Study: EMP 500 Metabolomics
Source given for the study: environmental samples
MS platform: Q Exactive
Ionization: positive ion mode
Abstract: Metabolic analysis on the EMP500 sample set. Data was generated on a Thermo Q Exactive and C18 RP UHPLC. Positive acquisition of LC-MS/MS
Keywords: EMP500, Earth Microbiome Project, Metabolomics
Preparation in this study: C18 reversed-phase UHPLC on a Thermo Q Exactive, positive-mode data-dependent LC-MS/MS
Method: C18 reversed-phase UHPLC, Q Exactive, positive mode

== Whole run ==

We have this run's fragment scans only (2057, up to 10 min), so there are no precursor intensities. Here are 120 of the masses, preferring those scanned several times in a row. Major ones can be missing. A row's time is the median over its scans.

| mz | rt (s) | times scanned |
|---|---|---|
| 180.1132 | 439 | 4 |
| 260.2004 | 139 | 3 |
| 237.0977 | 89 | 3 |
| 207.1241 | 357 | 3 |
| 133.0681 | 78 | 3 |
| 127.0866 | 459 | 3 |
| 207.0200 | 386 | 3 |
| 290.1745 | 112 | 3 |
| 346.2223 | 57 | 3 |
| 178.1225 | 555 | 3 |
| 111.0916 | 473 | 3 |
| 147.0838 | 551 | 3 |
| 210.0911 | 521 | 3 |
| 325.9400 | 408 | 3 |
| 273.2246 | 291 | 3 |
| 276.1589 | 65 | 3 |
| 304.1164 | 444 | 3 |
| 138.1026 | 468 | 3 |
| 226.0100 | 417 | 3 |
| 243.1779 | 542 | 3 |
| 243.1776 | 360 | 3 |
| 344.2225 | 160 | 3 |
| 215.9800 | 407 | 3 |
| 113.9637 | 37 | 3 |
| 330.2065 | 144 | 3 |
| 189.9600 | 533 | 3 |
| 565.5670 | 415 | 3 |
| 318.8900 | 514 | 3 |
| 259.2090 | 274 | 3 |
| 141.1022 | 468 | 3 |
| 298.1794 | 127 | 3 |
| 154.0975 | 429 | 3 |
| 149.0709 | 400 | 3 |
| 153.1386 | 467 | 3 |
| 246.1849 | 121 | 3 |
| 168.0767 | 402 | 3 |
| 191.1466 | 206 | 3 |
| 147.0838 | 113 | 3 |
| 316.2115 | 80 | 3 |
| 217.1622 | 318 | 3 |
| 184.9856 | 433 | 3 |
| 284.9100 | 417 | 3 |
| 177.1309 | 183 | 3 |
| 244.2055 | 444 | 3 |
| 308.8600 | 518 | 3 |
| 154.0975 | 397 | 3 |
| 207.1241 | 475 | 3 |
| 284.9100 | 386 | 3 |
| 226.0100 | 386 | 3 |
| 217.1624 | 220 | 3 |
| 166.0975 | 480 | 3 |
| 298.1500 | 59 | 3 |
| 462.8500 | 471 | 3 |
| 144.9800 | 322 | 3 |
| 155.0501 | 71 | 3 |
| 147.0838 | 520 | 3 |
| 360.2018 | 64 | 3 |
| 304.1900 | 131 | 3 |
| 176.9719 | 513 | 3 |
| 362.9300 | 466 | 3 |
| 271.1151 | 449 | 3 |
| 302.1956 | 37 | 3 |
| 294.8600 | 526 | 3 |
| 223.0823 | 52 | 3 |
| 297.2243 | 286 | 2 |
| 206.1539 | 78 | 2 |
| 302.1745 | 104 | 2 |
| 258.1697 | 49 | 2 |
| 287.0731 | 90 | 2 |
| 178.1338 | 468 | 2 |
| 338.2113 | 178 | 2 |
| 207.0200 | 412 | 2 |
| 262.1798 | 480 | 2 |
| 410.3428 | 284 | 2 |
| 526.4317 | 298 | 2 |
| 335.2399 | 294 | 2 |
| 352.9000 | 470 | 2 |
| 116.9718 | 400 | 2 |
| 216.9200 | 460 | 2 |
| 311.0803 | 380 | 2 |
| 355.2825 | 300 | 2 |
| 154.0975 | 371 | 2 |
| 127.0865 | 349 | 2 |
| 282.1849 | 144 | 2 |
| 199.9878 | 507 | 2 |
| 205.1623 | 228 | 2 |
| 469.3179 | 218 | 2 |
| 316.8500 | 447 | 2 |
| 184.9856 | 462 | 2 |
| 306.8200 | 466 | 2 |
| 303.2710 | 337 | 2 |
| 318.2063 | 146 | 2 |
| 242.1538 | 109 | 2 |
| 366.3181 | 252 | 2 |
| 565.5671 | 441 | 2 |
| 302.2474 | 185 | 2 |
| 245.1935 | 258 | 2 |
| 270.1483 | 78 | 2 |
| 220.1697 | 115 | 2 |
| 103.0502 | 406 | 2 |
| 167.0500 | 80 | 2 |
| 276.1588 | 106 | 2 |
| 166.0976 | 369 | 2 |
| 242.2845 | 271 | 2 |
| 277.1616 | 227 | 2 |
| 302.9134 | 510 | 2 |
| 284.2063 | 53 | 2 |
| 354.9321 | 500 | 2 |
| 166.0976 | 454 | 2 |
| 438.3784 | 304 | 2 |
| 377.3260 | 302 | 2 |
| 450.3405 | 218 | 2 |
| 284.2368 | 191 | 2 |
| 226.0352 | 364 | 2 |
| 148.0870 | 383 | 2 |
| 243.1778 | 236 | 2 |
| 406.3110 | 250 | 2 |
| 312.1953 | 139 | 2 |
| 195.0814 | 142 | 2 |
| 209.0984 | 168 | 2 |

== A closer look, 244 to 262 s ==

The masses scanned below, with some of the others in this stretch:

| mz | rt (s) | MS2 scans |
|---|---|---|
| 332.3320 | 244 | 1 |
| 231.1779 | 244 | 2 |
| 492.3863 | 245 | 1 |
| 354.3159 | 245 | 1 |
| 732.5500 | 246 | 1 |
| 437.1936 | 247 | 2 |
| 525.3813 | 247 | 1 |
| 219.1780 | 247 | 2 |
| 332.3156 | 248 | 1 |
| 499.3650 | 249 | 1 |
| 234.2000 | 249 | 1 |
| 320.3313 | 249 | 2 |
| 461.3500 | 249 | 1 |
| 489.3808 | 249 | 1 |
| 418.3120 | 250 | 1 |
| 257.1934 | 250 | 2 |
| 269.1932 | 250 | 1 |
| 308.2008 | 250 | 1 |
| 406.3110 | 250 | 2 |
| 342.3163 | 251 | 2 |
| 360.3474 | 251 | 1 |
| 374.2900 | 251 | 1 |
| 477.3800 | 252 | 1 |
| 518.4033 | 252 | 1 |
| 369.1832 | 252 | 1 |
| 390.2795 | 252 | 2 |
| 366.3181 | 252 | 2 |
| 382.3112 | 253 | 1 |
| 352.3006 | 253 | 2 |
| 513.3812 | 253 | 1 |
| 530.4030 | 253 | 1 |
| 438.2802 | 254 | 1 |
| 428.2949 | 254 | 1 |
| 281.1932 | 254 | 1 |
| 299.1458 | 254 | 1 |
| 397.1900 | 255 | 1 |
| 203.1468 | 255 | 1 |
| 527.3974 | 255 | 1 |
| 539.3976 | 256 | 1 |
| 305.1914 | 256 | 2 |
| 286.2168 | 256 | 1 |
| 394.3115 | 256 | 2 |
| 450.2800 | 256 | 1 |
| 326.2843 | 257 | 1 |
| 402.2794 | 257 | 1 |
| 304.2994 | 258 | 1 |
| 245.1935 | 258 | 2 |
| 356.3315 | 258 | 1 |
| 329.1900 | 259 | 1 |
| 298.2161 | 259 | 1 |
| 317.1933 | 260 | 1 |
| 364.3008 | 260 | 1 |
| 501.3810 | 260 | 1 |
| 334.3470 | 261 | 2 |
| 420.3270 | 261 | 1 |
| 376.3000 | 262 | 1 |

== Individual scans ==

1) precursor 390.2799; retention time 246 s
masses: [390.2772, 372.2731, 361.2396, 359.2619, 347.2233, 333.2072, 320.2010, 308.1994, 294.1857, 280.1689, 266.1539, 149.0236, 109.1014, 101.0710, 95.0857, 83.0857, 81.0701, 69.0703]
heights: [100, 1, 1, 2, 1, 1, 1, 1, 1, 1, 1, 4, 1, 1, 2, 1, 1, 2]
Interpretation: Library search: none. No confident formula. By mass alone: 109.1014 C8H13+, 101.0710 C4H9N2O+, 95.0857 C7H11+, 83.0857 C6H11+, 81.0701 C6H9+, 69.0703 C5H9+.

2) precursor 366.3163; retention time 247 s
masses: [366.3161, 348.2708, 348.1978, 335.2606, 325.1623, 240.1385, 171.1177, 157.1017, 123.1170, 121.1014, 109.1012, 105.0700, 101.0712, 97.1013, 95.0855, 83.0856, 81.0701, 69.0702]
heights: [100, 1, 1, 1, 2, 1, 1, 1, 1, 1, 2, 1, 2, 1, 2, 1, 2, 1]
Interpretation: Ion formula probably C26H40N+. This scan alone may not settle the call. Confidence 0.78.
Annotated peaks: 69.0702 C5H9+; 81.0701 C6H9+; 83.0856 C6H11+; 95.0855 C7H11+; 97.1013 C7H13+; 105.0700 C8H9+; 109.1012 C8H13+; 121.1014 C9H13+; 123.1170 C9H15+; 157.1017 C12H13+; 171.1177 C13H15+; 366.3161 C26H40N+ (precursor)

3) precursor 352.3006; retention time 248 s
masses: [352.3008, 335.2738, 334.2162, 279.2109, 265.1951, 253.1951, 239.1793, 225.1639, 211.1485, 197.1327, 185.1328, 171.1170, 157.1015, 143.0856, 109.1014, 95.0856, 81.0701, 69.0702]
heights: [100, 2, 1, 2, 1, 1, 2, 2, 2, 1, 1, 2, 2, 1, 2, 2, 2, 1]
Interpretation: Ion formula probably C25H38N+. Confidence 0.57.
Annotated peaks: 69.0702 C5H9+; 81.0701 C6H9+; 95.0856 C7H11+; 109.1014 C8H13+; 143.0856 C11H11+; 157.1015 C12H13+; 171.1170 C13H15+; 185.1328 C14H17+; 197.1327 C15H17+; 211.1485 C16H19+; 225.1639 C17H21+; 239.1793 C18H23+; 253.1951 C19H25+; 265.1951 C20H25+; 279.2109 C21H27+; 335.2738 C25H35+; 352.3008 C25H38N+ (precursor)

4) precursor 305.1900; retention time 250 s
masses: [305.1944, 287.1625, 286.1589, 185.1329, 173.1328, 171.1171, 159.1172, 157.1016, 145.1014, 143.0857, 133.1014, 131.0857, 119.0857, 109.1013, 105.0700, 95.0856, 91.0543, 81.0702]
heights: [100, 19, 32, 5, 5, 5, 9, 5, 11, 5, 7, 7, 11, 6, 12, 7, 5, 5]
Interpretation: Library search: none. No confident formula. By mass alone: 173.1328 C13H17+, 171.1171 C13H15+, 159.1172 C12H15+, 157.1016 C12H13+, 145.1014 C11H13+, 143.0857 C11H11+, 133.1014 C10H13+, 131.0857 C10H11+, 119.0857 C9H11+, 109.1013 C8H13+, 105.0700 C8H9+, 95.0856 C7H11+, 91.0543 C7H7+, 81.0702 C6H9+. Often a marker: 91.0543 (benzyl or tropylium); isomers are possible.

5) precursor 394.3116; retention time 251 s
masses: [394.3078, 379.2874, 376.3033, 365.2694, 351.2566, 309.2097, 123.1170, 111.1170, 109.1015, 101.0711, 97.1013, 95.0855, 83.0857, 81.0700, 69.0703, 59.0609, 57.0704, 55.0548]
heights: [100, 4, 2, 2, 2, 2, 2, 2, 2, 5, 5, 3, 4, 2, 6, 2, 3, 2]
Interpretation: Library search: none. No confident formula. By mass alone: 123.1170 C9H15+, 111.1170 C8H15+, 109.1015 C8H13+, 101.0711 C4H9N2O+, 97.1013 C7H13+, 95.0855 C7H11+, 83.0857 C6H11+, 81.0700 C6H9+, 69.0703 C5H9+, 59.0609 C2H7N2+, 57.0704 C4H9+, 55.0548 C4H7+.

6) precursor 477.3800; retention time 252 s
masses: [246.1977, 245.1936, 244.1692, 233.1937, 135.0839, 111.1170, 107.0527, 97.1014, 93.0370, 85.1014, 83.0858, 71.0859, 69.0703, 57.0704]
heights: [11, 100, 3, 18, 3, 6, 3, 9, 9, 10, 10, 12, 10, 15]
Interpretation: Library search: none. No confident formula. By mass alone: 111.1170 C8H15+, 97.1014 C7H13+, 85.1014 C6H13+, 83.0858 C6H11+, 71.0859 C5H11+, 69.0703 C5H9+, 57.0704 C4H9+.

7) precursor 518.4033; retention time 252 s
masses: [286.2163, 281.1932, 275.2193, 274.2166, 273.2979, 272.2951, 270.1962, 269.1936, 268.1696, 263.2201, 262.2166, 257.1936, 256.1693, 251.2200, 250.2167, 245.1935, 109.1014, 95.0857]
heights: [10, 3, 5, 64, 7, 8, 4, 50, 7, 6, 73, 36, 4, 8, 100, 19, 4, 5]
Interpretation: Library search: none. Formula candidates: C32H56NO2S+ 0.27.

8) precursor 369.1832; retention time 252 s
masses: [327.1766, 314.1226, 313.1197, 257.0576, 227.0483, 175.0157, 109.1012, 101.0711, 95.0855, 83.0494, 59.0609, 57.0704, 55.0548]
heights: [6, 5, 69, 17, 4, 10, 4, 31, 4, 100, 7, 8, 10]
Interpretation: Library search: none. No confident formula. Losses from the precursor: C4H8 to 313.1197. By mass alone: 101.0711 C4H9N2O+, 59.0609 C2H7N2+, 57.0704 C4H9+, 55.0548 C4H7+.

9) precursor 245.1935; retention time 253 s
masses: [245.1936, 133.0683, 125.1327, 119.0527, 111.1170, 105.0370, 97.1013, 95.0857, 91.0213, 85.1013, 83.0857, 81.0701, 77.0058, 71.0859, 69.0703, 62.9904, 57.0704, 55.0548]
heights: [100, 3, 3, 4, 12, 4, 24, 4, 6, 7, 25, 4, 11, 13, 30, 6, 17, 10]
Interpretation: C14H29OS+; most likely C14H28OS as [M+H]+. No structure assigned. Confidence 0.80.
Annotated peaks: 55.0548 C4H7+; 57.0704 C4H9+; 62.9904 CH3OS+; 69.0703 C5H9+; 71.0859 C5H11+; 77.0058 C2H5OS+; 81.0701 C6H9+; 83.0857 C6H11+; 85.1013 C6H13+; 91.0213 C3H7OS+; 95.0857 C7H11+; 97.1013 C7H13+; 105.0370 C4H9OS+; 111.1170 C8H15+; 119.0527 C5H11OS+; 125.1327 C9H17+; 133.0683 C6H13OS+; 245.1936 C14H29OS+ (precursor)

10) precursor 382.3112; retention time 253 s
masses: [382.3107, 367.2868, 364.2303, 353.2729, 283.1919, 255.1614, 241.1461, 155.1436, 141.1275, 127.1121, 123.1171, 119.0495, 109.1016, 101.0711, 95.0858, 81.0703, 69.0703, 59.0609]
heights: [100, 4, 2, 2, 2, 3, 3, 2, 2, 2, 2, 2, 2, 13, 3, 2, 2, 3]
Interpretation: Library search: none. No confident formula. By mass alone: 155.1436 C10H19O+, 123.1171 C9H15+, 109.1016 C8H13+, 101.0711 C4H9N2O+, 95.0858 C7H11+, 81.0703 C6H9+, 69.0703 C5H9+, 59.0609 C2H7N2+.

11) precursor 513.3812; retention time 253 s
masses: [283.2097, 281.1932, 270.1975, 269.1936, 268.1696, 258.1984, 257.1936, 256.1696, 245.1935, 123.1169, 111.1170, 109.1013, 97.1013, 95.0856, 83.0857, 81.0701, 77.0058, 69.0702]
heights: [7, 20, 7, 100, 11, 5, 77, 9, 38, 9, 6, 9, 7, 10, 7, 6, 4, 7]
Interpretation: The ion at 257.1936 would be the monomer if this is a proton-bound dimer. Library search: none. No confident formula. By mass alone: 123.1169 C9H15+, 111.1170 C8H15+, 109.1013 C8H13+, 97.1013 C7H13+, 95.0856 C7H11+, 83.0857 C6H11+, 81.0701 C6H9+, 69.0702 C5H9+.

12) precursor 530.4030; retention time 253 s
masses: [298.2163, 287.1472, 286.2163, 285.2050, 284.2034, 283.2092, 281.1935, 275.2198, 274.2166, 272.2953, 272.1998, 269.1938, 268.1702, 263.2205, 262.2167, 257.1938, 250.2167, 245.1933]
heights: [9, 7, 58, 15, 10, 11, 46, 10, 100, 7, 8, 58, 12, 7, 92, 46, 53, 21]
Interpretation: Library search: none. Formula candidates: C33H56NO2S+ 0.63. If right, neutral C33H55NO2S, [M+H]+. If C33H56NO2S+: peaks explained: 298.2163 C20H28NO+, 287.1472 C18H23OS+, 286.2163 C19H28NO+, 284.2034 C16H30NOS+, 283.2092 C17H31OS+, 281.1935 C17H29OS+, 274.2166 C18H28NO+, 272.2953 C17H38NO+, 272.1998 C18H26NO+, 269.1938 C16H29OS+, 268.1702 C18H22NO+, 262.2167 C17H28NO+, 257.1938 C15H29OS+, 250.2167 C16H28NO+, 245.1933 C14H29OS+.

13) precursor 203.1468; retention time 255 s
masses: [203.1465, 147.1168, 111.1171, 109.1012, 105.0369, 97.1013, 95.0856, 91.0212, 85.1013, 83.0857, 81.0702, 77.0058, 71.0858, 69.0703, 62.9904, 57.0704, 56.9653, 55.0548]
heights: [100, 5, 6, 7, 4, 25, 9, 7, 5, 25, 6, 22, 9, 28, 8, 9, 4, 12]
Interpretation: C11H23OS+; most likely C11H22OS as [M+H]+. No structure assigned. Confidence 0.74.
Annotated peaks: 55.0548 C4H7+; 57.0704 C4H9+; 62.9904 CH3OS+; 69.0703 C5H9+; 71.0858 C5H11+; 77.0058 C2H5OS+; 81.0702 C6H9+; 83.0857 C6H11+; 85.1013 C6H13+; 91.0212 C3H7OS+; 95.0856 C7H11+; 97.1013 C7H13+; 105.0369 C4H9OS+; 109.1012 C8H13+; 111.1171 C8H15+; 203.1465 C11H23OS+ (precursor)

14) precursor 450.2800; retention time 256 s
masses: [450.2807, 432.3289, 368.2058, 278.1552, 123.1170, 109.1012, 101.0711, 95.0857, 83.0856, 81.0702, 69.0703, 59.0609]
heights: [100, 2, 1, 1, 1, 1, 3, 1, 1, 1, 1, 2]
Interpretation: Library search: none. No confident formula. By mass alone: 123.1170 C9H15+, 109.1012 C8H13+, 101.0711 C4H9N2O+, 95.0857 C7H11+, 83.0856 C6H11+, 81.0702 C6H9+, 69.0703 C5H9+, 59.0609 C2H7N2+.

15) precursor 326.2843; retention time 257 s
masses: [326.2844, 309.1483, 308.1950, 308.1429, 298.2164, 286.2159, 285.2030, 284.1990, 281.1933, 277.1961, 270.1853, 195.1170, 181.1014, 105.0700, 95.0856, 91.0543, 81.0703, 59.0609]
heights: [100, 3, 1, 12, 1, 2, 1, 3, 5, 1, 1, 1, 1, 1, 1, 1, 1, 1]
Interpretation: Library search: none. No confident formula. By mass alone: 105.0700 C8H9+, 95.0856 C7H11+, 91.0543 C7H7+, 81.0703 C6H9+, 59.0609 C2H7N2+.

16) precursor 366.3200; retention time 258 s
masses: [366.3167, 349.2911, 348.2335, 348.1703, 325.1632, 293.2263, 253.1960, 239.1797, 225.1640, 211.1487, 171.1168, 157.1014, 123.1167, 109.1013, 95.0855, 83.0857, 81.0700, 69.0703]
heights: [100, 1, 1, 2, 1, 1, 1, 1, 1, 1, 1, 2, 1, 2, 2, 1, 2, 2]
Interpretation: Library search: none. No confident formula. By mass alone: 157.1014 C12H13+, 123.1167 C9H15+, 109.1013 C8H13+, 95.0855 C7H11+, 83.0857 C6H11+, 81.0700 C6H9+, 69.0703 C5H9+.

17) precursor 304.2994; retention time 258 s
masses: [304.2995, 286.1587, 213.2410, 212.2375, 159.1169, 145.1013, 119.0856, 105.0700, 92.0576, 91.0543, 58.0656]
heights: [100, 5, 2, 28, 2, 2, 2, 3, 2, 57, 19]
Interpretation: [M]+ of C21H38N; a weak lead is Benzododecinium, CCCCCCCCCCCC[N+](C)(C)Cc1ccccc1 or something close to it. Confidence 0.68. Class: Benzene and substituted derivatives.
Annotated peaks: 58.0656 C3H8N+; 91.0543 C7H7+; 105.0700 C8H9+; 145.1013 C11H13+; 212.2375 C14H30N+; 304.2995 C21H38N+ (precursor)

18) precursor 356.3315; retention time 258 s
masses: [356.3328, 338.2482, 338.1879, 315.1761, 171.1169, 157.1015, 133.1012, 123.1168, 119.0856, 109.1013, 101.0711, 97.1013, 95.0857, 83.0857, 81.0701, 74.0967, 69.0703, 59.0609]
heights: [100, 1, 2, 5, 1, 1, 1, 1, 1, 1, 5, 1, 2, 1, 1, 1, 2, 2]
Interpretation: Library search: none. No confident formula. By mass alone: 171.1169 C13H15+, 157.1015 C12H13+, 133.1012 C10H13+, 123.1168 C9H15+, 119.0856 C9H11+, 109.1013 C8H13+, 101.0711 C4H9N2O+, 97.1013 C7H13+, 95.0857 C7H11+, 83.0857 C6H11+, 81.0701 C6H9+, 74.0967 C4H12N+, 69.0703 C5H9+, 59.0609 C2H7N2+.

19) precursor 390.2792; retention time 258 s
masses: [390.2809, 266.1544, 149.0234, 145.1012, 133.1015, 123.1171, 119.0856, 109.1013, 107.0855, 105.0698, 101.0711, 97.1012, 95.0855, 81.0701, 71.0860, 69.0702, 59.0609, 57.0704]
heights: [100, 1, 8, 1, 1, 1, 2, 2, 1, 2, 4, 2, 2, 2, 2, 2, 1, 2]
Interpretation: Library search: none. No confident formula. By mass alone: 145.1012 C11H13+, 133.1015 C10H13+, 123.1171 C9H15+, 119.0856 C9H11+, 109.1013 C8H13+, 107.0855 C8H11+, 105.0698 C8H9+, 101.0711 C4H9N2O+, 97.1012 C7H13+, 95.0855 C7H11+, 81.0701 C6H9+, 71.0860 C5H11+, 69.0702 C5H9+, 59.0609 C2H7N2+, 57.0704 C4H9+.

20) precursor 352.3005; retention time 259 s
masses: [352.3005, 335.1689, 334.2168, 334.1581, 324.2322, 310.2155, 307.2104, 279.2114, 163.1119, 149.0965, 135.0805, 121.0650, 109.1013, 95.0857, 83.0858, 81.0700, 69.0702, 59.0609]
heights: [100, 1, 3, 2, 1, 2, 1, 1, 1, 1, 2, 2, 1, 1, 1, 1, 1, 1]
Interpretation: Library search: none. No confident formula. By mass alone: 109.1013 C8H13+, 95.0857 C7H11+, 83.0858 C6H11+, 81.0700 C6H9+, 69.0702 C5H9+, 59.0609 C2H7N2+.

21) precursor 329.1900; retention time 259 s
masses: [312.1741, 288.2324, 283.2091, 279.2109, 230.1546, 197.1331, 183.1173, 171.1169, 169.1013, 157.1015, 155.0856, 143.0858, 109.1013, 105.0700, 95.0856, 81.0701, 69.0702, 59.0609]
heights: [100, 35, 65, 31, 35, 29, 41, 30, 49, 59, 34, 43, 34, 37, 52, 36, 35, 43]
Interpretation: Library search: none. No confident formula. By mass alone: 171.1169 C13H15+, 169.1013 C13H13+, 157.1015 C12H13+, 155.0856 C12H11+, 143.0858 C11H11+, 109.1013 C8H13+, 105.0700 C8H9+, 95.0856 C7H11+, 81.0701 C6H9+, 69.0702 C5H9+, 59.0609 C2H7N2+.

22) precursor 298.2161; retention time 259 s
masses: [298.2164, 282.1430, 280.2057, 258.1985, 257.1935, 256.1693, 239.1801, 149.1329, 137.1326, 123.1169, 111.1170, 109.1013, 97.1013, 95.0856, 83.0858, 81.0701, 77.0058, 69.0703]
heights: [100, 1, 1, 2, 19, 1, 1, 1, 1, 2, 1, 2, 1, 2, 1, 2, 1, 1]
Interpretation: The ion is C20H28NO+.

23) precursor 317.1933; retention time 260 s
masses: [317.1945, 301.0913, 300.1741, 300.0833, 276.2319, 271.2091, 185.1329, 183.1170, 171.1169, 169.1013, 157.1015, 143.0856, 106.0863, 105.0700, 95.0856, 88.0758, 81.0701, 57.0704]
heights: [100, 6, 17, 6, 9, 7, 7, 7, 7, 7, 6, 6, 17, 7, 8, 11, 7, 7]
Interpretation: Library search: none. No confident formula. By mass alone: 171.1169 C13H15+, 169.1013 C13H13+, 157.1015 C12H13+, 143.0856 C11H11+, 106.0863 C4H12NO2+, 105.0700 C8H9+, 95.0856 C7H11+, 88.0758 C4H10NO+, 81.0701 C6H9+, 57.0704 C4H9+.

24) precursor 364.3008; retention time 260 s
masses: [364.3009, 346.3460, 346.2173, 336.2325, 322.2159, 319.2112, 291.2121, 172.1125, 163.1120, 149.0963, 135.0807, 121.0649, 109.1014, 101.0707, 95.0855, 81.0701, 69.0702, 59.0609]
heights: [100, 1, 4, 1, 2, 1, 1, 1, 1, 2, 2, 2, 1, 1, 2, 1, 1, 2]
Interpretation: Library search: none. No confident formula. By mass alone: 172.1125 C12H14N+, 109.1014 C8H13+, 101.0707 C4H9N2O+, 95.0855 C7H11+, 81.0701 C6H9+, 69.0702 C5H9+, 59.0609 C2H7N2+.

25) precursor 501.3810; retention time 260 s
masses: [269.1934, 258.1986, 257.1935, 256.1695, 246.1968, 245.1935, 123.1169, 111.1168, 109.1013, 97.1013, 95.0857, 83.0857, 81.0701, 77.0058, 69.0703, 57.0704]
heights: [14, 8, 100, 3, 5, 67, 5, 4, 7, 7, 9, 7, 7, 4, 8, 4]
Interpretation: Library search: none. No confident formula. By mass alone: 109.1013 C8H13+, 97.1013 C7H13+, 95.0857 C7H11+, 83.0857 C6H11+, 81.0701 C6H9+, 69.0703 C5H9+.

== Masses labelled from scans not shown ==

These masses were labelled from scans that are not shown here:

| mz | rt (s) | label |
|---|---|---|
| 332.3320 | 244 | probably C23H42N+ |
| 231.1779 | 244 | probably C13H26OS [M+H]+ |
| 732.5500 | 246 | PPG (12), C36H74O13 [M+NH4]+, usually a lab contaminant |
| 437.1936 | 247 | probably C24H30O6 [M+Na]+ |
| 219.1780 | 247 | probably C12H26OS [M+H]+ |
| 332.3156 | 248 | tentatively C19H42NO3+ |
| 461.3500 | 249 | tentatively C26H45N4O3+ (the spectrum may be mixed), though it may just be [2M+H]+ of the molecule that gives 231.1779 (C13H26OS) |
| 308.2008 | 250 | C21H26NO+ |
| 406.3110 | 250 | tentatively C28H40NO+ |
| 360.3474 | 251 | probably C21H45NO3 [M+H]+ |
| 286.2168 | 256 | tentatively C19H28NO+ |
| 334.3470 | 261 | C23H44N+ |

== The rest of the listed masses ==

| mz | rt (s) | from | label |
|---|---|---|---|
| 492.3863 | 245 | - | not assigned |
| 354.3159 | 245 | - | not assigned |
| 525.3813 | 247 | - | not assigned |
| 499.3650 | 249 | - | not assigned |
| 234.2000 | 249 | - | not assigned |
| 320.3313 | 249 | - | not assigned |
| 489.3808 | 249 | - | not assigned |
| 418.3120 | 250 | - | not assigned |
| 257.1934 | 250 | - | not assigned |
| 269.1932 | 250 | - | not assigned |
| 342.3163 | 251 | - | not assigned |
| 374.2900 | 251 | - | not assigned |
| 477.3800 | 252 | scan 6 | not assigned |
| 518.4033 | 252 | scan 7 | not assigned |
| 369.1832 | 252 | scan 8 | not assigned |
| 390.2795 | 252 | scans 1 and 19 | not assigned |
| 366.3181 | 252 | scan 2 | tentatively C26H40N+ |
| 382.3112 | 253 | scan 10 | not assigned |
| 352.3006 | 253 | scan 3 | tentatively C25H38N+ |
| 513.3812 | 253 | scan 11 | not assigned |
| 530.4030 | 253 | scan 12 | not assigned |
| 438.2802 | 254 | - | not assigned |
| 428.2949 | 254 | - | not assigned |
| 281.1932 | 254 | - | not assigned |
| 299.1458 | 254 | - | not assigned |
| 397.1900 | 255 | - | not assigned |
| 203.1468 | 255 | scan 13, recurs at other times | probably C11H22OS [M+H]+ (perhaps background, or a peak's tail) |
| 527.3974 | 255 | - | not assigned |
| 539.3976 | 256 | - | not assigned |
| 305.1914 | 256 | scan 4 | not assigned |
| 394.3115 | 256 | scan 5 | not assigned |
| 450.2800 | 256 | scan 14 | not assigned |
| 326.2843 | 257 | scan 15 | not assigned |
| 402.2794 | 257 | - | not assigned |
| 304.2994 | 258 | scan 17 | tentatively Benzododecinium or an isomer, C21H38N [M]+, usually a lab contaminant |
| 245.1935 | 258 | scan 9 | probably C14H28OS [M+H]+ |
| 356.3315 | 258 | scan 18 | not assigned |
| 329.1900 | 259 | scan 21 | not assigned |
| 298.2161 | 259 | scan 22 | probably C20H28NO+ |
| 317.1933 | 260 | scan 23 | not assigned |
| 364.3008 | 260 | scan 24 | not assigned |
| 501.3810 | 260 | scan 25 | not assigned |
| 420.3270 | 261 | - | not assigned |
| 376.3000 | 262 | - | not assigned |